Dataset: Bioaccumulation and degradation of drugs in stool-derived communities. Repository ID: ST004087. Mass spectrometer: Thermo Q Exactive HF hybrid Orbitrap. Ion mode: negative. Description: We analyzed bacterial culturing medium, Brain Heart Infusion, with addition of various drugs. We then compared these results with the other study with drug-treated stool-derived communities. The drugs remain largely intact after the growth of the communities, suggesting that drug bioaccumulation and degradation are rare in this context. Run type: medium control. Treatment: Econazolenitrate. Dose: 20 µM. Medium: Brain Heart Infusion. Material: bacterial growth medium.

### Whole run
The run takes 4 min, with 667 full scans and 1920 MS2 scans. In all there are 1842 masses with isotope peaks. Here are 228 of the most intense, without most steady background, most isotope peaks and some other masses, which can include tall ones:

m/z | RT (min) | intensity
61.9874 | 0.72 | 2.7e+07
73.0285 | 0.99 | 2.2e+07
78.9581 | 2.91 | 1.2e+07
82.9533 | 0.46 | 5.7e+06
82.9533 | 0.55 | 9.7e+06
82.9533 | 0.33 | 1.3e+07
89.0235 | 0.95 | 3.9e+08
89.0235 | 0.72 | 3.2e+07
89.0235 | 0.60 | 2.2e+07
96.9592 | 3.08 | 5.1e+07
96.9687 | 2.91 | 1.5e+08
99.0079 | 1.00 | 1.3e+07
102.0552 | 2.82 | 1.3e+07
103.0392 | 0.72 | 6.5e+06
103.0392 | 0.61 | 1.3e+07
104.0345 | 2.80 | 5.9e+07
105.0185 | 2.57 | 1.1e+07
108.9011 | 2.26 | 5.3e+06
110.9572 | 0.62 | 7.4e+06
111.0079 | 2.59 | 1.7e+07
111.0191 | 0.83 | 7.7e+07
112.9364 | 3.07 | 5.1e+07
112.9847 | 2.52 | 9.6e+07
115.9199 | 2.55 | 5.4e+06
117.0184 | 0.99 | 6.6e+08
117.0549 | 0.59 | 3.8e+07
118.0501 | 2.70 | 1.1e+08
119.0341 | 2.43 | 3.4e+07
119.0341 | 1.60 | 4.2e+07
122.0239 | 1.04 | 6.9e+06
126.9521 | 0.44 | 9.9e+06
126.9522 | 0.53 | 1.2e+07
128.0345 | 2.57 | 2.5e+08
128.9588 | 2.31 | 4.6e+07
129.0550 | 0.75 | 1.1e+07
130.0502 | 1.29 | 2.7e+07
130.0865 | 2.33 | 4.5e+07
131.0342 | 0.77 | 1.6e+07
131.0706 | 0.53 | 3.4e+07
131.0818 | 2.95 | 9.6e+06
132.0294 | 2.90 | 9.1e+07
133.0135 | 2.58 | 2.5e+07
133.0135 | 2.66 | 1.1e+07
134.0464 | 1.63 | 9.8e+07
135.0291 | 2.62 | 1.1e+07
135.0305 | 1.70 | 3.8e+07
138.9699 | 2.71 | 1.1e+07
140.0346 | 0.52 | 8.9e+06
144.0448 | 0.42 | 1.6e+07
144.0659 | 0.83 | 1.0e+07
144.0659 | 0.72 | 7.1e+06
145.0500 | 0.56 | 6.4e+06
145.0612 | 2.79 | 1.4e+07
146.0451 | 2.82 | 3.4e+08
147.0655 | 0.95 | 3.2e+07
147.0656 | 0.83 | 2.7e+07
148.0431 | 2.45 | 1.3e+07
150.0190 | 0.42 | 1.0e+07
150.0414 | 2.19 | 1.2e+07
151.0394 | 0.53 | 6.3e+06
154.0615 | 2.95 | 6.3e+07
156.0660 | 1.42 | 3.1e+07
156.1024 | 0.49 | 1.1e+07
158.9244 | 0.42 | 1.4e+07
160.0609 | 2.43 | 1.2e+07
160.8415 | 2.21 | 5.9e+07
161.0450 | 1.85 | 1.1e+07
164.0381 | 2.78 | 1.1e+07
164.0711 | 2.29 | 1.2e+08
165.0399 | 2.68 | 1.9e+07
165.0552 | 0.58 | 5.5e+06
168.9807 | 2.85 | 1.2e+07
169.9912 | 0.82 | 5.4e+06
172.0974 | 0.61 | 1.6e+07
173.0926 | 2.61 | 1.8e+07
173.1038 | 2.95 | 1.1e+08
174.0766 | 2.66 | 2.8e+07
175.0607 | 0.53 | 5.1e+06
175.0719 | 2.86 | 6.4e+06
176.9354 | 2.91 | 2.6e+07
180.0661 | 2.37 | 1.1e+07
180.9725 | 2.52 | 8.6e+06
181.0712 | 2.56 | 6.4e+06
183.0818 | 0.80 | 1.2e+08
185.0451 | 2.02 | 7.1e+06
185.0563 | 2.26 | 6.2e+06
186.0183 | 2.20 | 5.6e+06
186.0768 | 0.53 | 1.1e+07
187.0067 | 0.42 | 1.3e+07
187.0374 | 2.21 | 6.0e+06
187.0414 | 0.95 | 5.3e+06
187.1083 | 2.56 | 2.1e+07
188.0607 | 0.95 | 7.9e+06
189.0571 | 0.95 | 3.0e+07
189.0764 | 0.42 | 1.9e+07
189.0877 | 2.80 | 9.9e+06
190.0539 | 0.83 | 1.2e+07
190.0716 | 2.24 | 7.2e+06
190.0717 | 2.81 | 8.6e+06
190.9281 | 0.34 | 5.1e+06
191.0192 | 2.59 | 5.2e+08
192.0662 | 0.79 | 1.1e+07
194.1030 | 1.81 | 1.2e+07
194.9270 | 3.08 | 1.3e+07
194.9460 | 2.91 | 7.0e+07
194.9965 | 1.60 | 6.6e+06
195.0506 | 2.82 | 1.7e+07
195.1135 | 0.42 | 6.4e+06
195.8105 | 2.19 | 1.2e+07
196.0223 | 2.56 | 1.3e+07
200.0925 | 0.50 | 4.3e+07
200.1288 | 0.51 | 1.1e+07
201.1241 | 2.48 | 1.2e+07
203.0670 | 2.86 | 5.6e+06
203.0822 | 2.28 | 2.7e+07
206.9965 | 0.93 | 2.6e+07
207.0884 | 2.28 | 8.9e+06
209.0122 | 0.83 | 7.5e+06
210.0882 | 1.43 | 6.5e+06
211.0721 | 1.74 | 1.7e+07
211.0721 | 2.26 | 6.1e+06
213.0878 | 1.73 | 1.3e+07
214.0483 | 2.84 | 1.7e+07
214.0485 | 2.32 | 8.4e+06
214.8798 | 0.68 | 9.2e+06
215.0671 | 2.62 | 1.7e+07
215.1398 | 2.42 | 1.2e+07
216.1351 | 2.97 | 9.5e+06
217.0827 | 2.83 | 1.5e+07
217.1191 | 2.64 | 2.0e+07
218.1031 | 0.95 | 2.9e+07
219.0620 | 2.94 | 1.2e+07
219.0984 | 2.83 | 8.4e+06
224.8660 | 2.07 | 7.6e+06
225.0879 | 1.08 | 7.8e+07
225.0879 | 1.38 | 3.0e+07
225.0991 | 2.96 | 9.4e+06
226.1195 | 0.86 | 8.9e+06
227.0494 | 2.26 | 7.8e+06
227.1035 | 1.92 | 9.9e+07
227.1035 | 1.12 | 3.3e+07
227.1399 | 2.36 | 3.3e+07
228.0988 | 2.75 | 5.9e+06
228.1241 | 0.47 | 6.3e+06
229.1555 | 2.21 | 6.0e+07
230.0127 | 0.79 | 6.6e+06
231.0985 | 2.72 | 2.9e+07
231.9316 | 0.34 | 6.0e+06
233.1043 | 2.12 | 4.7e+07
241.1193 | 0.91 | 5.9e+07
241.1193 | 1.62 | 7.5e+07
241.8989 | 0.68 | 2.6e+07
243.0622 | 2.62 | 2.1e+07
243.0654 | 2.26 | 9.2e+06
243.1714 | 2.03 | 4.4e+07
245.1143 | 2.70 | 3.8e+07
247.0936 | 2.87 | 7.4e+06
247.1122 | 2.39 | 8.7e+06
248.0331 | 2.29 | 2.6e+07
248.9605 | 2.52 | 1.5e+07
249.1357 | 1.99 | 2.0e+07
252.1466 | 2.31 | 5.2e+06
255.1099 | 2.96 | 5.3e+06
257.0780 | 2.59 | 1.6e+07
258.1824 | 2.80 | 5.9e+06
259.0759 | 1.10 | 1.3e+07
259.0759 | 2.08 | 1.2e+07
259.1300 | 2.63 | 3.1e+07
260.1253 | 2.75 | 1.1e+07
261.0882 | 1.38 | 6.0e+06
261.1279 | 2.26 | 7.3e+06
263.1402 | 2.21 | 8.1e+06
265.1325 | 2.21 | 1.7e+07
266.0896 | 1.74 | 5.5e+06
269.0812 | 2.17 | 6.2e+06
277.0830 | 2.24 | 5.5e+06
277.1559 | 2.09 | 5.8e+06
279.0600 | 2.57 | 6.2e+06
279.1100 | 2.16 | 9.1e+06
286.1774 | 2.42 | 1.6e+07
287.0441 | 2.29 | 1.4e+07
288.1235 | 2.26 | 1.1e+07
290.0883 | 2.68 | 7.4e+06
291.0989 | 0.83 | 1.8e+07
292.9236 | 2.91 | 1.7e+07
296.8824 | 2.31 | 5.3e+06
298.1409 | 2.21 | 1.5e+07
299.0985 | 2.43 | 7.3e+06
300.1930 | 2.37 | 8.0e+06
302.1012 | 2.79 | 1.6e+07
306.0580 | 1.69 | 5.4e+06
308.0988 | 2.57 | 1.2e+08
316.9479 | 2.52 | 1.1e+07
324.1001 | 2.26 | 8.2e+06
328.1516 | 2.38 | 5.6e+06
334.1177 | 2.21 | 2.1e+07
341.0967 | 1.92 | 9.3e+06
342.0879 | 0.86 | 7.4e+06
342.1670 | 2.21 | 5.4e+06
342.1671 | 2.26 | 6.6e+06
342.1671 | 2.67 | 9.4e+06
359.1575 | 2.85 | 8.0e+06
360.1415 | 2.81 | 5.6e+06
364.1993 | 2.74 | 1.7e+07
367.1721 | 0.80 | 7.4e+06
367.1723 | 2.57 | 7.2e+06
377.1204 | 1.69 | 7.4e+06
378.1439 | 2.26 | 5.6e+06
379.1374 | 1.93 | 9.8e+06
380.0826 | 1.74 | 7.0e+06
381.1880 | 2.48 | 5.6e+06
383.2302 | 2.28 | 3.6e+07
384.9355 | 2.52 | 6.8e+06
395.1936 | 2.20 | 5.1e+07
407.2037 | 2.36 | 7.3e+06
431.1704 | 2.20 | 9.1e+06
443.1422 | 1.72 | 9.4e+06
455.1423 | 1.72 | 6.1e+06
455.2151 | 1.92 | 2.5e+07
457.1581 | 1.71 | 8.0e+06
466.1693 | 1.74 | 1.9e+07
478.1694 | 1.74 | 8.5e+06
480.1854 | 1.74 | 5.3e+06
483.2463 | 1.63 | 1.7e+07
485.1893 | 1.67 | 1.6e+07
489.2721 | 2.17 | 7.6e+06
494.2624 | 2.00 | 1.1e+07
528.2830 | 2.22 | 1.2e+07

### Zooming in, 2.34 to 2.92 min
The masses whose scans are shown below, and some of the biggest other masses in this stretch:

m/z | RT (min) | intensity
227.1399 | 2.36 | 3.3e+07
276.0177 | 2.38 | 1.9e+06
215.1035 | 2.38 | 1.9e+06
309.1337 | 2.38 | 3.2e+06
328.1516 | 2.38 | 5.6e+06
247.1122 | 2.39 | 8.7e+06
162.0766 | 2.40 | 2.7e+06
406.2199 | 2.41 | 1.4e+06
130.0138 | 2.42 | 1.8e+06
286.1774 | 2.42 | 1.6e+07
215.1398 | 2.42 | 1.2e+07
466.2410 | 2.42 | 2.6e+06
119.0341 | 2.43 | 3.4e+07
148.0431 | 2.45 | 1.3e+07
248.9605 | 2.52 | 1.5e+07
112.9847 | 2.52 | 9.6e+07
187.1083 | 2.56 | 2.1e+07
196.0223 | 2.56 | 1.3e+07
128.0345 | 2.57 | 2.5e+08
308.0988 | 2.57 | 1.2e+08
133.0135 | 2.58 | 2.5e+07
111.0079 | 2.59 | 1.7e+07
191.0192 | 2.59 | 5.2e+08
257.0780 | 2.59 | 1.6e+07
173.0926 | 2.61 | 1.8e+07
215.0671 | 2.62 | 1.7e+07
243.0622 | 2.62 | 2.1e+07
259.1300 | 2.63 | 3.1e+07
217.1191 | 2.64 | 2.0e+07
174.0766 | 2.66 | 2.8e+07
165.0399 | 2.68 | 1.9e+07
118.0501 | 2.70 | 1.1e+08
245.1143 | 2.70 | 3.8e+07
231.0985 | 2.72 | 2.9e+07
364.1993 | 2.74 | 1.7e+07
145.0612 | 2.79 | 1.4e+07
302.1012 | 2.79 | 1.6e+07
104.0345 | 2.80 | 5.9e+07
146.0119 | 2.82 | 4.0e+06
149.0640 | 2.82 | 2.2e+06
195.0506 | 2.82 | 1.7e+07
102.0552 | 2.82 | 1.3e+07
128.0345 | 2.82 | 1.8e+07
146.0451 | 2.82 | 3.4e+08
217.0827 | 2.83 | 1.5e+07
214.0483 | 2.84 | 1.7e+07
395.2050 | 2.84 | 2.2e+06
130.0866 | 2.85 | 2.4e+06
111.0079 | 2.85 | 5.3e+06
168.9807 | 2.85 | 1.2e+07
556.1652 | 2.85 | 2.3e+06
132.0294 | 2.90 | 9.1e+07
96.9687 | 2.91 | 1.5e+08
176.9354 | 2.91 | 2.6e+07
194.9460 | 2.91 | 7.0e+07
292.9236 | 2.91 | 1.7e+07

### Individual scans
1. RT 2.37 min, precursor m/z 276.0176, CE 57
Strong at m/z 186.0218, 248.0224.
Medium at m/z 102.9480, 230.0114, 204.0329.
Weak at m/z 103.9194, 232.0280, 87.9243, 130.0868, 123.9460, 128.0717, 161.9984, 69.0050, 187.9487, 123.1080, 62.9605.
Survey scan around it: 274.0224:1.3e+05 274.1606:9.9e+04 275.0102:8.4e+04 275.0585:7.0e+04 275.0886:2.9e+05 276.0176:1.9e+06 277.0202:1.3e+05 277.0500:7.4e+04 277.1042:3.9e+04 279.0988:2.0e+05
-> Ion formula probably C9H10NO7S-. Estimated probability 0.67.

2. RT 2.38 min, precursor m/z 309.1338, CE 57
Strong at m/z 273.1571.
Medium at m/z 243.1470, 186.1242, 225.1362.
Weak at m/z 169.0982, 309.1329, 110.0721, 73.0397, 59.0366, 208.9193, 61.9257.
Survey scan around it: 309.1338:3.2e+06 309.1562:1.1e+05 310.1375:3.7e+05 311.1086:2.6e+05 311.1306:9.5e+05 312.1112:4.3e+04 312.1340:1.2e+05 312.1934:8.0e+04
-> Ion C11H22ClN4O4-, likely [M+Cl]- of C11H22N4O4; structure open. Estimated probability 0.71.
Ranked candidates for C11H22N4O4 [M+Cl]-: CC(C)CC(NC(=O)C(N)CO)C(=O)NCC(N)=O: 15% | CCC(C)C(NC(=O)C(N)CO)C(=O)NCC(N)=O (in silico): 6% | not listed: 79%

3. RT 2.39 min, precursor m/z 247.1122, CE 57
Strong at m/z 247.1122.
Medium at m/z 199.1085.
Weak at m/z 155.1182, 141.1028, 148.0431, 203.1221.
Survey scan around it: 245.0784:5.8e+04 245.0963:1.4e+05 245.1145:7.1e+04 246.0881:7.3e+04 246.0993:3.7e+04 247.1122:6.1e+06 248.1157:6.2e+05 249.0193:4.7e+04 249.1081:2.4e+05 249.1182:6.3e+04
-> Likely CSCCC(NC(=O)C(N)C(C)C)C(=O)O or a close isomer (C10H20N2O3S, [M-H]-). Estimated probability 0.84.

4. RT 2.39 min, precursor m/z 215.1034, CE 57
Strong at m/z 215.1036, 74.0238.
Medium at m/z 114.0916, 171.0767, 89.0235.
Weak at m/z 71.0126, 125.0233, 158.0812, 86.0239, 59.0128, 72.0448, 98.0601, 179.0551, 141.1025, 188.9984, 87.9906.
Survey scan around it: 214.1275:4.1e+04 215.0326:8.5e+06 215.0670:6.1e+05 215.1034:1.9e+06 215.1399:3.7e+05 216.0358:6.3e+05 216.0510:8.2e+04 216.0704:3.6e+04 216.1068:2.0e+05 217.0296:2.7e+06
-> Ion C9H15N2O4-, likely [M-H]- of C9H16N2O4; structure open. Estimated probability 0.87. Likely class: Carboxylic acids and derivatives. The spectrum may be mixed.

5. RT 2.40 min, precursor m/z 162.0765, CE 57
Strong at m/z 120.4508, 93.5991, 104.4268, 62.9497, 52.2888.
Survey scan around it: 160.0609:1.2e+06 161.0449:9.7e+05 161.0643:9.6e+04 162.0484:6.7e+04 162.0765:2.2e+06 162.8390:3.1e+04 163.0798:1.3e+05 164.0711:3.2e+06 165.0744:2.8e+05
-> Ion formula probably C6H12NO4-. This ion alone may not settle the call. Much of the strong signal is not assigned to this ion.

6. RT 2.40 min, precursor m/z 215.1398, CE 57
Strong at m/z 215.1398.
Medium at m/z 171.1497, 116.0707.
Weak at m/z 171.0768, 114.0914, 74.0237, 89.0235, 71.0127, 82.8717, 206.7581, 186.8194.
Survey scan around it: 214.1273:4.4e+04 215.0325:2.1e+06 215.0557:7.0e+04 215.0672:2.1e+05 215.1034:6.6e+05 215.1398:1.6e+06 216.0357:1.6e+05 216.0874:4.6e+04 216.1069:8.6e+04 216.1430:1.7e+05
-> Tentatively Valylvaline, CC(C)C(N)C(=O)NC(C(=O)O)C(C)C or a related isomer (C10H20N2O3, [M-H]-). Estimated probability 0.54. The spectrum may be mixed.

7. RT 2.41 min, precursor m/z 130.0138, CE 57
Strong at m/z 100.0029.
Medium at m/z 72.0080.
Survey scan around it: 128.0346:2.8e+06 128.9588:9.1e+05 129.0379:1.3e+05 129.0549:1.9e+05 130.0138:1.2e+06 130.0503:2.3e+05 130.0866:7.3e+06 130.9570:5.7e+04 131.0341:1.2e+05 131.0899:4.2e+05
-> Ion C4H4NO4-, likely [M-H]- of C4H5NO4; structure open. Estimated probability 0.85. The spectrum may be mixed.

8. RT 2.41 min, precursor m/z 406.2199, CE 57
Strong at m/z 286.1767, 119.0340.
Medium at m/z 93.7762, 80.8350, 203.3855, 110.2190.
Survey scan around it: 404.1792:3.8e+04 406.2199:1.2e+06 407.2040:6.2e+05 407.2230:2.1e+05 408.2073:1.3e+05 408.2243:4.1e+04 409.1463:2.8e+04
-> Ion formula probably C15H37NO9P-. Estimated probability 0.81.

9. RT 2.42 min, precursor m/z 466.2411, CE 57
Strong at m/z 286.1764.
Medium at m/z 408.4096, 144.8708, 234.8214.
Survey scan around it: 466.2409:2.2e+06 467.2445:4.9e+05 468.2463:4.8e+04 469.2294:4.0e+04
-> Ion formula probably C17H41NO11P-. This ion alone may not settle the call. Estimated probability 0.78.

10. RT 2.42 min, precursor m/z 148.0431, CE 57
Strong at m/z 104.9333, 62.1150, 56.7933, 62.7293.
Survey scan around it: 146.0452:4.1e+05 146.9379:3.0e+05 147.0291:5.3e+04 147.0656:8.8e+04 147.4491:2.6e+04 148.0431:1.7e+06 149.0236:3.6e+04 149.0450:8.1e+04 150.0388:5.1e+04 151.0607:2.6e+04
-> Ion formula probably C5H10NO2S-. This scan alone may not settle the call. Much of the strong signal is not assigned to this ion.

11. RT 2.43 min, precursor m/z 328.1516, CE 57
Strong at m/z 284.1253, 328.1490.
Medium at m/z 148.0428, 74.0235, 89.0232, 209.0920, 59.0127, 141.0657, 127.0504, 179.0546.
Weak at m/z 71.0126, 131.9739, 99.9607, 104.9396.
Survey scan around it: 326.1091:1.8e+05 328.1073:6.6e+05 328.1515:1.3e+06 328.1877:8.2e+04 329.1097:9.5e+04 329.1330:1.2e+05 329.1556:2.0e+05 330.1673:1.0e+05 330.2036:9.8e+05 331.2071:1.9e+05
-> Likely metal adduct ion. Estimated probability 0.56.

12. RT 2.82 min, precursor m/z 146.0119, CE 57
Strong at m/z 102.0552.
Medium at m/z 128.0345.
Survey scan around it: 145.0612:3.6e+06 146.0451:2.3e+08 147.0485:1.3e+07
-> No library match. Formula: undetermined. The spectrum may be mixed.

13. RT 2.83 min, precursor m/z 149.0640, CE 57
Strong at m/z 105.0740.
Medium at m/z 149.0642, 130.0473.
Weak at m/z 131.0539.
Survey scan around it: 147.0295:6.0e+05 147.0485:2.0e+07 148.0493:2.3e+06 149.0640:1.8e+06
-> Ion formula probably C6H13O2S-. This scan alone may not settle the call. Estimated probability 0.75.

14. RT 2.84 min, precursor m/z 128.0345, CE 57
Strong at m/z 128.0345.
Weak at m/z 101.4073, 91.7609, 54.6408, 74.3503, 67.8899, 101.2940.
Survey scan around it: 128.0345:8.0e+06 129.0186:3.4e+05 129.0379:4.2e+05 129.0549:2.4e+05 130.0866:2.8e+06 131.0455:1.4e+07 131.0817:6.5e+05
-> Composition C5H6NO3-; not identified further. This ion alone may not settle the call.

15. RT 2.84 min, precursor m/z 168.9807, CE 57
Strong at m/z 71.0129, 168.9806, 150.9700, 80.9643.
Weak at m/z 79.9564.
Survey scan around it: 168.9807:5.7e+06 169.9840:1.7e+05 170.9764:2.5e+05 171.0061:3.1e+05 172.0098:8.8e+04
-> [M-H]- of C3H6O6S, probably 3-sulfolactic acid, O=C(O)C(O)CS(=O)(=O)O. Estimated probability 0.77.
Ranked candidates for C3H6O6S [M-H]-: 3-sulfolactic acid, O=C(O)C(O)CS(=O)(=O)O: 77% | not listed: 23%

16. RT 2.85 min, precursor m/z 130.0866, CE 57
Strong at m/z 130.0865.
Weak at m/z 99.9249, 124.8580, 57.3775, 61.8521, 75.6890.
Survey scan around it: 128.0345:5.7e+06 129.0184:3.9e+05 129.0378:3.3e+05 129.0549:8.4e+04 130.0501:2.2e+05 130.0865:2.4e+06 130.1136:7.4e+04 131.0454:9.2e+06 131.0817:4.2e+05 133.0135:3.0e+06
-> Ion formula probably C6H12NO2-. This scan alone may not settle the call.

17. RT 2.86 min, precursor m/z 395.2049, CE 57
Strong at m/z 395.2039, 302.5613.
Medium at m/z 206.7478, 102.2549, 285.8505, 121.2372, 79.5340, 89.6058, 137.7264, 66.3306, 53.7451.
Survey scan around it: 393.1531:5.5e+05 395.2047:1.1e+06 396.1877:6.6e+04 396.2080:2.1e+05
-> Composition C17H27N6O5-; not identified further. This scan alone may not settle the call. Much of the strong signal is not assigned to this ion.

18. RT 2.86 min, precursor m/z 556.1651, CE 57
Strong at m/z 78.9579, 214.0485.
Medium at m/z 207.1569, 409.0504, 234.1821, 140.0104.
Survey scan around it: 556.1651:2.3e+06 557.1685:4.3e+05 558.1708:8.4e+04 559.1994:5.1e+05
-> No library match. Candidate ion formulas, none certain: C17H35NO17P- 0.36.

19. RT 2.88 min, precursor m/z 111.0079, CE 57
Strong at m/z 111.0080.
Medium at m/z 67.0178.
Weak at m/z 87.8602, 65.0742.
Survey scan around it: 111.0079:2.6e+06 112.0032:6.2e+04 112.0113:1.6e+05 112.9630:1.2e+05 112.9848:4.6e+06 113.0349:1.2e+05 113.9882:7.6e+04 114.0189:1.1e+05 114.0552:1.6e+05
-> Ion formula probably C5H3O3-. Estimated probability 0.72.
Ranked candidates for C5H4O3 [M-H]-: 2-Furoic acid, O=C(O)c1ccco1: 16% | 3-Furoic acid, O=C(O)c1ccoc1: 6% | not listed: 78%

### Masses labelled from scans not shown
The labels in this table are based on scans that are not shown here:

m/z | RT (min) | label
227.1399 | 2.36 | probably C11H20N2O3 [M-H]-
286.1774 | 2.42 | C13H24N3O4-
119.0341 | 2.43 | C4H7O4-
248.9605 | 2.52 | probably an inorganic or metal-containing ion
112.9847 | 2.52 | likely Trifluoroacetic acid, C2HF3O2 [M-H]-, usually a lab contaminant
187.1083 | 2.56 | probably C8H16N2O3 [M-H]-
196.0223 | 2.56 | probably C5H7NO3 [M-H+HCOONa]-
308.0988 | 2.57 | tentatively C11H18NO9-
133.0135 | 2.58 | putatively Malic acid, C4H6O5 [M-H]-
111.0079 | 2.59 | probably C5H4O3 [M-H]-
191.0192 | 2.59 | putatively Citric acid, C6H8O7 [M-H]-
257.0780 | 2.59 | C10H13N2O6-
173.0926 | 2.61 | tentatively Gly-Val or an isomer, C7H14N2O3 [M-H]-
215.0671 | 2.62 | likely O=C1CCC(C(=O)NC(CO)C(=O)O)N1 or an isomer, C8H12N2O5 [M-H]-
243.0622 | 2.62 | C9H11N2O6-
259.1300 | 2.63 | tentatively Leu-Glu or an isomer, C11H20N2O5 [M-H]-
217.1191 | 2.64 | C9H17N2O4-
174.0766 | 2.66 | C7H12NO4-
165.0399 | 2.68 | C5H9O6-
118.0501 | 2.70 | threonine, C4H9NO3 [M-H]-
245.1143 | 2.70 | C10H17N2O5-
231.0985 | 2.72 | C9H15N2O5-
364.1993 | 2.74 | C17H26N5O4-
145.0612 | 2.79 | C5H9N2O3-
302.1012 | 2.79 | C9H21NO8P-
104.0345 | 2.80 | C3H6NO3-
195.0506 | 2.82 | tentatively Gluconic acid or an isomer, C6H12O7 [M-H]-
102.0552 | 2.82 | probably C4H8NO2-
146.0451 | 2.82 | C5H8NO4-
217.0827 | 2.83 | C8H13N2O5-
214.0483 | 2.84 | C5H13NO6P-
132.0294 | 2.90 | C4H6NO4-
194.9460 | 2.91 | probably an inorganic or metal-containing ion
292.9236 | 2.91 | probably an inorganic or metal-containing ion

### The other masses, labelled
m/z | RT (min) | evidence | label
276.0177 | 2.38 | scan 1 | tentatively C9H10NO7S-
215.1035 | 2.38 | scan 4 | probably C9H16N2O4 [M-H]- (the spectrum may be mixed)
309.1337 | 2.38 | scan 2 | probably C11H22N4O4 [M+Cl]-
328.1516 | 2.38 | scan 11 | probably a metal adduct ion
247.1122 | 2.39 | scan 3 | likely CSCCC(NC(=O)C(N)C(C)C)C(=O)O or an isomer, C10H20N2O3S [M-H]-
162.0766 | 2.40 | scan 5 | tentatively C6H12NO4- (the spectrum may be mixed)
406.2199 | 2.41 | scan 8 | tentatively C15H37NO9P-
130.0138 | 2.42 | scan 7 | probably C4H5NO4 [M-H]- (the spectrum may be mixed)
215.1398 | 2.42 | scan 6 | tentatively Valylvaline or an isomer, C10H20N2O3 [M-H]- (the spectrum may be mixed)
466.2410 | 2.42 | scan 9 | tentatively C17H41NO11P-
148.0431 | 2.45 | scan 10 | tentatively C5H10NO2S- (the spectrum may be mixed)
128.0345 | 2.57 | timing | probably [M-H]- of the molecule that gives 196.0223 (C5H7NO3)
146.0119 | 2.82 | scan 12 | not assigned
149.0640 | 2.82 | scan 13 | tentatively C6H13O2S-
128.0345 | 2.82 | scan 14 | probably C5H6NO3-
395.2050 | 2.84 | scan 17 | probably C17H27N6O5- (the spectrum may be mixed)
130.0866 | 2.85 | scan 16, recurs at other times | tentatively C6H12NO2- (perhaps background, or a peak's tail)
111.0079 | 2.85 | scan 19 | tentatively C5H3O3-
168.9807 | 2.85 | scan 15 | likely 3-sulfolactic acid, C3H6O6S [M-H]-
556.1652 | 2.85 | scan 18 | not assigned
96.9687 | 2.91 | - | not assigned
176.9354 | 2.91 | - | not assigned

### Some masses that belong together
- At 2.56 min, 2 masses probably come from one molecule, C5H7NO3: 196.0223 [M-H+HCOONa]- and 128.0345 [M-H]-.